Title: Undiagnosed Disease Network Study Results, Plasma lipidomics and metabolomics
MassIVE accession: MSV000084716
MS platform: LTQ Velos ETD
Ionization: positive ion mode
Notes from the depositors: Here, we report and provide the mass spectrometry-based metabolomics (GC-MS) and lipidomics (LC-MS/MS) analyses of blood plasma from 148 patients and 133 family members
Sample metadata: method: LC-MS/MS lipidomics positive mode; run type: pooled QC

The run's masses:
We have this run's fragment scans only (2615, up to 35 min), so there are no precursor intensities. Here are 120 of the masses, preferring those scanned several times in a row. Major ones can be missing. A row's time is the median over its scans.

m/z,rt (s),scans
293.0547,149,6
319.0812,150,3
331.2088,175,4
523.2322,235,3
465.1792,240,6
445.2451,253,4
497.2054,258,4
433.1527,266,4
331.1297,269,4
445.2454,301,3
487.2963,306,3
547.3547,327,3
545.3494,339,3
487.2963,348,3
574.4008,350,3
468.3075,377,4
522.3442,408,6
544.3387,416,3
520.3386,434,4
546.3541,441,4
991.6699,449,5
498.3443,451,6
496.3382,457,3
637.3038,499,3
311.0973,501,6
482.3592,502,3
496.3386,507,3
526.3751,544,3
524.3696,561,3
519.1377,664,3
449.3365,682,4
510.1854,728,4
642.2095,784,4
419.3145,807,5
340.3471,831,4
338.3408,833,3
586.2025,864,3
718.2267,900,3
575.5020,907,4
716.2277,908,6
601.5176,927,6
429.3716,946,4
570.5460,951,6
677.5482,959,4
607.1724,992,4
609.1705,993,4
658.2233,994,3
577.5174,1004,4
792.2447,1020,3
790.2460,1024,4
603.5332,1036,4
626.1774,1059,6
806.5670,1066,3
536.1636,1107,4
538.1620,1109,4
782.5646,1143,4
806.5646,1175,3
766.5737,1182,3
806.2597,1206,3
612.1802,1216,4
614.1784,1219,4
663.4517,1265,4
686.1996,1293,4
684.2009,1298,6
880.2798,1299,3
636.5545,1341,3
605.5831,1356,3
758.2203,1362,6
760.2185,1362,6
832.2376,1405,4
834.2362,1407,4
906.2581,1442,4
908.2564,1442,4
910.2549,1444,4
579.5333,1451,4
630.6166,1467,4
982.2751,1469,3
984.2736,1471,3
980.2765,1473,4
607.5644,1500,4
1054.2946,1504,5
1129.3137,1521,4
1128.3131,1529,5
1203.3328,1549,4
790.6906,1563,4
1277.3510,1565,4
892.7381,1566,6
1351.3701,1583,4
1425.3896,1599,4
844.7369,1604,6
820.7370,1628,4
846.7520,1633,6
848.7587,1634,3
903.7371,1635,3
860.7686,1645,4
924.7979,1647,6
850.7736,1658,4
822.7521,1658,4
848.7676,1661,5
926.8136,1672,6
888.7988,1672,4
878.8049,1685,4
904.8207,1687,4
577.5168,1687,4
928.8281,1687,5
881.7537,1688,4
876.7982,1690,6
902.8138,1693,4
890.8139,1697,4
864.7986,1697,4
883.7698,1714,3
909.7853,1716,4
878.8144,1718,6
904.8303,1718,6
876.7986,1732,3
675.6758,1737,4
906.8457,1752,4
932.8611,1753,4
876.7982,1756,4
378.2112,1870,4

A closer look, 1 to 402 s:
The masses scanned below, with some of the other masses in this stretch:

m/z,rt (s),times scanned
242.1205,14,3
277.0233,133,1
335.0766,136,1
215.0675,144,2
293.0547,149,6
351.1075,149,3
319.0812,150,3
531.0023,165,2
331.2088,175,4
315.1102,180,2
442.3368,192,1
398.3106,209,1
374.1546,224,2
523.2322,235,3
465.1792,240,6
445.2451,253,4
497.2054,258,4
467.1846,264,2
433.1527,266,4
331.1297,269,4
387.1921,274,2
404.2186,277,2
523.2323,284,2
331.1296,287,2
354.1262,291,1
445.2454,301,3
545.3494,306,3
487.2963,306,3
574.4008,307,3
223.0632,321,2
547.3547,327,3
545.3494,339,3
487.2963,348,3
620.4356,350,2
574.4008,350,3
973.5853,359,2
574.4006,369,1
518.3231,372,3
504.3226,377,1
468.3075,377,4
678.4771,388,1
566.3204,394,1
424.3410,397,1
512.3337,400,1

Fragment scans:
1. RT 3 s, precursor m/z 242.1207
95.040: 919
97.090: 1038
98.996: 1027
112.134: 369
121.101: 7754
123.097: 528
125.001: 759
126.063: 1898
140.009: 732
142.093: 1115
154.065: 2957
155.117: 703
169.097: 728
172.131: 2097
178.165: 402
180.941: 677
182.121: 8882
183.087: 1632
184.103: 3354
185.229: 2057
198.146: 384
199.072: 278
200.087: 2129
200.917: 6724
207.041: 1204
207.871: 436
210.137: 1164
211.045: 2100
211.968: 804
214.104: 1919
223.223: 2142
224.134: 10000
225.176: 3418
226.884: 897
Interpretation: By mass alone: 121.101 C9H13+.

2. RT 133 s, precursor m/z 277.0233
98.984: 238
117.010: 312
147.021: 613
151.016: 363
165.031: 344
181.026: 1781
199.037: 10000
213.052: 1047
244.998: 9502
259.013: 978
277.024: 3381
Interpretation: Likely iron adduct ion: FeC8H15NO6+. (p = 0.53)

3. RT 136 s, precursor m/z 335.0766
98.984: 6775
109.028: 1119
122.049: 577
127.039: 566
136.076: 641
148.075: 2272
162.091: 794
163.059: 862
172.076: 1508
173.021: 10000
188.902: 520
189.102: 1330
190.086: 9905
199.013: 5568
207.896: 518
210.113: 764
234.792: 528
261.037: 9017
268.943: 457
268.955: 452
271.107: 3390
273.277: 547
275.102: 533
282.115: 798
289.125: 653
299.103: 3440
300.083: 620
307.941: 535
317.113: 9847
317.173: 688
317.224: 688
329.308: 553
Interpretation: By mass alone: 127.039 C6H7O3+, 109.028 C6H5O2+.

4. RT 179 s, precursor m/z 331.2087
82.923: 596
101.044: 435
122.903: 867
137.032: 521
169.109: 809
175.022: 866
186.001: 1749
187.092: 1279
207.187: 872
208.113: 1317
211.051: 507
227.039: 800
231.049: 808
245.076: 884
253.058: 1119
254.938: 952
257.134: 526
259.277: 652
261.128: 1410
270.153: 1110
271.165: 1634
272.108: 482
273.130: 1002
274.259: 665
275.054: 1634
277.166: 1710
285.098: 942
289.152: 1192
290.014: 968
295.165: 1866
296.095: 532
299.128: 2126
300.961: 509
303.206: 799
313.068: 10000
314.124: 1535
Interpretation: Ion formula probably C15H32NaO6+. Another ion of the same compound would help confirm this.

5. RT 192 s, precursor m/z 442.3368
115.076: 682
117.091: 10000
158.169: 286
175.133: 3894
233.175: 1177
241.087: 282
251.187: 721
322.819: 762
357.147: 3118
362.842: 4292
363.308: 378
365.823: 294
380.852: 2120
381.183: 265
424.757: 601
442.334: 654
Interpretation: [M+NH4]+ of C21H44O8, probably PPG (7), CC(O)COC(C)COC(C)COC(C)COC(C)COC(C)COC(C)CO. (p = 0.72).
Assigned peaks:
- 442.334: C21H48NO8+ (precursor)
- 233.175: C12H25O4+
- 175.133: C9H19O3+
- 117.091: C6H13O2+
- 115.076: C6H11O2+
Ranked candidates for C21H44O8 [M+NH4]+:
- PPG (7), CC(O)COC(C)COC(C)COC(C)COC(C)COC(C)COC(C)CO: 0.72
- something else: 0.28

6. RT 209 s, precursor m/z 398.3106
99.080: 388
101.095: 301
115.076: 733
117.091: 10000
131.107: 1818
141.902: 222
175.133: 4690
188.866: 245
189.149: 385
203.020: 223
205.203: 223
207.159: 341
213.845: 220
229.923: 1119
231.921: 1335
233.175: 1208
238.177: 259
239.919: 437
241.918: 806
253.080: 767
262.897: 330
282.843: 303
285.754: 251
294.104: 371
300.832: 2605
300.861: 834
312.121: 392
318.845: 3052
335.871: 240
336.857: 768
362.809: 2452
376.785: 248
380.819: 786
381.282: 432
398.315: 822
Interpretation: By mass alone: 131.107 C7H15O2+, 117.091 C6H13O2+, 115.076 C6H11O2+.

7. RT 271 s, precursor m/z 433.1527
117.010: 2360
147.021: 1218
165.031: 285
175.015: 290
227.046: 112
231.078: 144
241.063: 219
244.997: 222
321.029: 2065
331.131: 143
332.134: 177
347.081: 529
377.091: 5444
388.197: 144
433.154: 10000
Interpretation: Ion formula probably C19H31O7P2+. (p = 0.54).
Assigned peaks:
- 433.154: C19H31O7P2+ (precursor)
- 377.091: C15H23O7P2+ (C4H8 lost)
- 347.081: C14H21O6P2+ (C5H10O lost)
- 321.029: C11H15O7P2+
- 244.997: C5H11O7P2+
- 241.063: C11H14O4P+
- 175.015: C6H8O4P+
- 165.031: C5H10O4P+
- 147.021: C5H8O3P+
Ranked candidates for C19H30O7P2 [M+H]+:
- CC(C)(C)c1ccc(OP2(=O)OCC3(COP(=O)(O)C3)CO2)c(C(C)(C)C)c1 (in silico): 0.16
- something else: 0.84

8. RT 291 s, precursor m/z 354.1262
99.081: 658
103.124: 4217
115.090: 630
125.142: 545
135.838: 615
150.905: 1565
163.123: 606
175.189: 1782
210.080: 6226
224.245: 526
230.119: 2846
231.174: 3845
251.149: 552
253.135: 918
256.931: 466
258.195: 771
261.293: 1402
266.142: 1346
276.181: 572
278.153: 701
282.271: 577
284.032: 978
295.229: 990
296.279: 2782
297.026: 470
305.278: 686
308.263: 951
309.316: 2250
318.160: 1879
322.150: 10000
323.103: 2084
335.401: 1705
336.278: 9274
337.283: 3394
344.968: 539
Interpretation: By mass alone: 163.123 C10H15N2+, 103.124 C5H15N2+.

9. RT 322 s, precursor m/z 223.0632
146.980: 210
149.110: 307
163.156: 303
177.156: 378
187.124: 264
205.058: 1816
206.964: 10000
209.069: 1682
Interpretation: Likely siloxane background ion. A better scan would help confirm this. (p = 0.93)

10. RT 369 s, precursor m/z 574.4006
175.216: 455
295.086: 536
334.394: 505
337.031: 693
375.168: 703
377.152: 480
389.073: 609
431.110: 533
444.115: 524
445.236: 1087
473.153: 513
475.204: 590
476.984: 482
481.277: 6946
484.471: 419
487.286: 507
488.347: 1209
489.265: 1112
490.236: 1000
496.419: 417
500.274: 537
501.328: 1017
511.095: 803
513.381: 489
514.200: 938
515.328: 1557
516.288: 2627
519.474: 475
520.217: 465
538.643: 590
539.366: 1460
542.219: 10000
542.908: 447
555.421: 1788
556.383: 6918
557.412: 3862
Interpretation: Neutral losses: H2O + NH3 to 539.366, C3H9N to 515.328.

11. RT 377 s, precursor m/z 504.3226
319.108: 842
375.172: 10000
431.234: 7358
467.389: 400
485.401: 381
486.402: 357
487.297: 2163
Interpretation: Ion formula probably C29H47NO4P+. (p = 0.59).
Assigned peaks:
- 487.297: C29H44O4P+ (NH3 lost)
- 431.234: C25H36O4P+ (C4H11N lost)
- 375.172: C21H28O4P+
- 319.108: C17H20O4P+
Ranked candidates for C29H43O4P [M+NH4]+:
- CC(C)(C)c1cc2c(c(C(C)(C)C)c1)OP(=O)(O)Oc1c(cc(C(C)(C)C)cc1C(C)(C)C)C2: 0.47
- something else: 0.53

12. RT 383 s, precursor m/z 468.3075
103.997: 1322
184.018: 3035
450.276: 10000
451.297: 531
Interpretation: Composition C22H47NO7P+; not identified further. A better scan would help confirm this.

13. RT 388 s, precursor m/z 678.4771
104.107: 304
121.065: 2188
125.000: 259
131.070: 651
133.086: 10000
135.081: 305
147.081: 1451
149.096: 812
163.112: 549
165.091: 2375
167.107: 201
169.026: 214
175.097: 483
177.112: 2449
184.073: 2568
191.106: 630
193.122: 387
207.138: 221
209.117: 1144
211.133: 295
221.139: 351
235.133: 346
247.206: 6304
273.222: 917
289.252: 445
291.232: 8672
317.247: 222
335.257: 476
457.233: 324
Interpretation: [M+NH4]+ of C35H64O11; a weak lead is CCCCCCCCCc1ccc(OCCOCCOCCOCCOCCOCCOCCOCCOCCOCCO)cc1 or something close to it. (p = 0.53).
Assigned peaks:
- 335.257: C21H35O3+
- 291.232: C19H31O2+
- 289.252: C20H33O+
- 273.222: C19H29O+
- 247.206: C17H27O+
- 209.117: C12H17O3+
- 191.106: C12H15O2+
- 177.112: C8H17O4+
- 175.097: C8H15O4+
- 165.091: C10H13O2+
- 163.112: C11H15O+
- 149.096: C10H13O+
- 147.081: C10H11O+
- 133.086: C6H13O3+
- 131.070: C6H11O3+
- 121.065: C8H9O+
Ranked candidates for C35H64O11 [M+NH4]+:
- CCCCCCCCCc1ccc(OCCOCCOCCOCCOCCOCCOCCOCCOCCOCCO)cc1: 0.34
- CC(C)CC(C)CC(C)c1ccc(OCCOCCOCCOCCOCCOCCOCCOCCOCCOCCO)cc1: 0.06
- CCC(C)CCC(CC)c1ccc(OCCOCCOCCOCCOCCOCCOCCOCCOCCOCCO)cc1: 0.06
- CCCCCCC(C)(C)c1ccc(OCCOCCOCCOCCOCCOCCOCCOCCOCCOCCO)cc1: 0.04
- CC(C)CCCCCCc1ccc(OCCOCCOCCOCCOCCOCCOCCOCCOCCOCCO)cc1: 0.03
- something else: 0.47

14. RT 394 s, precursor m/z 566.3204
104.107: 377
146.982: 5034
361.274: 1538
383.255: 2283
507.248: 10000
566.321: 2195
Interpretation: Likely the lipid LPC 20:4 (C28H50NO7P, [M+Na]+). (p = 0.85).
Assigned peaks:
- 566.321: C28H50NNaO7P+ (precursor)
- 507.248: C25H41NaO7P+ (C3H9N lost)
- 361.274: C23H37O3+
- 146.982: C2H5NaO4P+

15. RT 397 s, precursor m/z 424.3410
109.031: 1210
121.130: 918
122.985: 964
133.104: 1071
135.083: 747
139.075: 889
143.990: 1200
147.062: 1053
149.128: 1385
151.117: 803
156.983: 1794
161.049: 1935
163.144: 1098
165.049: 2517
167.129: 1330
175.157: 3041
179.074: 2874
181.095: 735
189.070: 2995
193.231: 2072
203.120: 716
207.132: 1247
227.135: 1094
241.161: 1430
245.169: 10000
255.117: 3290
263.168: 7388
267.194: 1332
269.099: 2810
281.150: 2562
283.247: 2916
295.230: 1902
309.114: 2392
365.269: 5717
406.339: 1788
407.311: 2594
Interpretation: Ion formula probably C25H46NO4+.

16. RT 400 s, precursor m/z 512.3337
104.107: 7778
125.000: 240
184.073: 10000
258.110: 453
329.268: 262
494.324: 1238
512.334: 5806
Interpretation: A weak lead: LPC 16:0;O, C24H50NO8P, [M+H]+. (p = 0.99).
Assigned peaks:
- 512.334: C24H51NO8P+ (precursor)
- 494.324: C24H49NO7P+ (H2O lost)
- 258.110: C8H21NO6P+
- 184.073: C5H15NO4P+
- 104.107: C5H14NO+

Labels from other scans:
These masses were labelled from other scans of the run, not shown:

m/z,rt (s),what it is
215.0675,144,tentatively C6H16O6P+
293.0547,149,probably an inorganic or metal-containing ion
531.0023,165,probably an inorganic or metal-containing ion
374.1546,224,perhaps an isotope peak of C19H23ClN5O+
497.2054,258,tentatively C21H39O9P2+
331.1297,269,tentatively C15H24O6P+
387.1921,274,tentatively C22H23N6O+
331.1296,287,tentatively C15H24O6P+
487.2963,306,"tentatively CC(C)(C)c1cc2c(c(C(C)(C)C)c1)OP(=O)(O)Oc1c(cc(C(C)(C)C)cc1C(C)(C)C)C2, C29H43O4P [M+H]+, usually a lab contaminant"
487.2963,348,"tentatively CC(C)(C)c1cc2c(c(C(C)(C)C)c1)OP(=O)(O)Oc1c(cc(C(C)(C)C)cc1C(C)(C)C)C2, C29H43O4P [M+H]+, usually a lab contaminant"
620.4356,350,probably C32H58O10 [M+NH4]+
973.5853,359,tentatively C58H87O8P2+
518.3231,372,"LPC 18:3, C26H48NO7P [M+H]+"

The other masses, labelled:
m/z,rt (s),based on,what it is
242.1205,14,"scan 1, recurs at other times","no label (perhaps background, or a peak's tail)"
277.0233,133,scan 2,probably an iron adduct ion
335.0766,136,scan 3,no label
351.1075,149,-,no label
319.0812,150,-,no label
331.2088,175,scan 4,tentatively C15H32NaO6+
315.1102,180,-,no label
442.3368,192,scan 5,"likely PPG (7), C21H44O8 [M+NH4]+, usually a lab contaminant"
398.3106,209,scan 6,no label
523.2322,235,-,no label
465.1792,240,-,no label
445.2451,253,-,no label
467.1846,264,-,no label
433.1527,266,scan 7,tentatively C19H31O7P2+
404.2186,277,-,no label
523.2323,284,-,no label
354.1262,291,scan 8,no label
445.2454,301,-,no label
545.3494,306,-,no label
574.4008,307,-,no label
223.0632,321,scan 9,probably a siloxane background ion
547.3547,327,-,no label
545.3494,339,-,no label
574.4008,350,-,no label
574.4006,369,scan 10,no label
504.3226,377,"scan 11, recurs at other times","tentatively C29H47NO4P+ (perhaps background, or a peak's tail)"
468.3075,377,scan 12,probably C22H47NO7P+
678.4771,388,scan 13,"tentatively CCCCCCCCCc1ccc(OCCOCCOCCOCCOCCOCCOCCOCCOCCOCCO)cc1 or an isomer, C35H64O11 [M+NH4]+, usually a lab contaminant"
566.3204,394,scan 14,"likely LPC 20:4, C28H50NO7P [M+Na]+"
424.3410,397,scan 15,tentatively C25H46NO4+
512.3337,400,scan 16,"tentatively LPC 16:0;O, C24H50NO8P [M+H]+"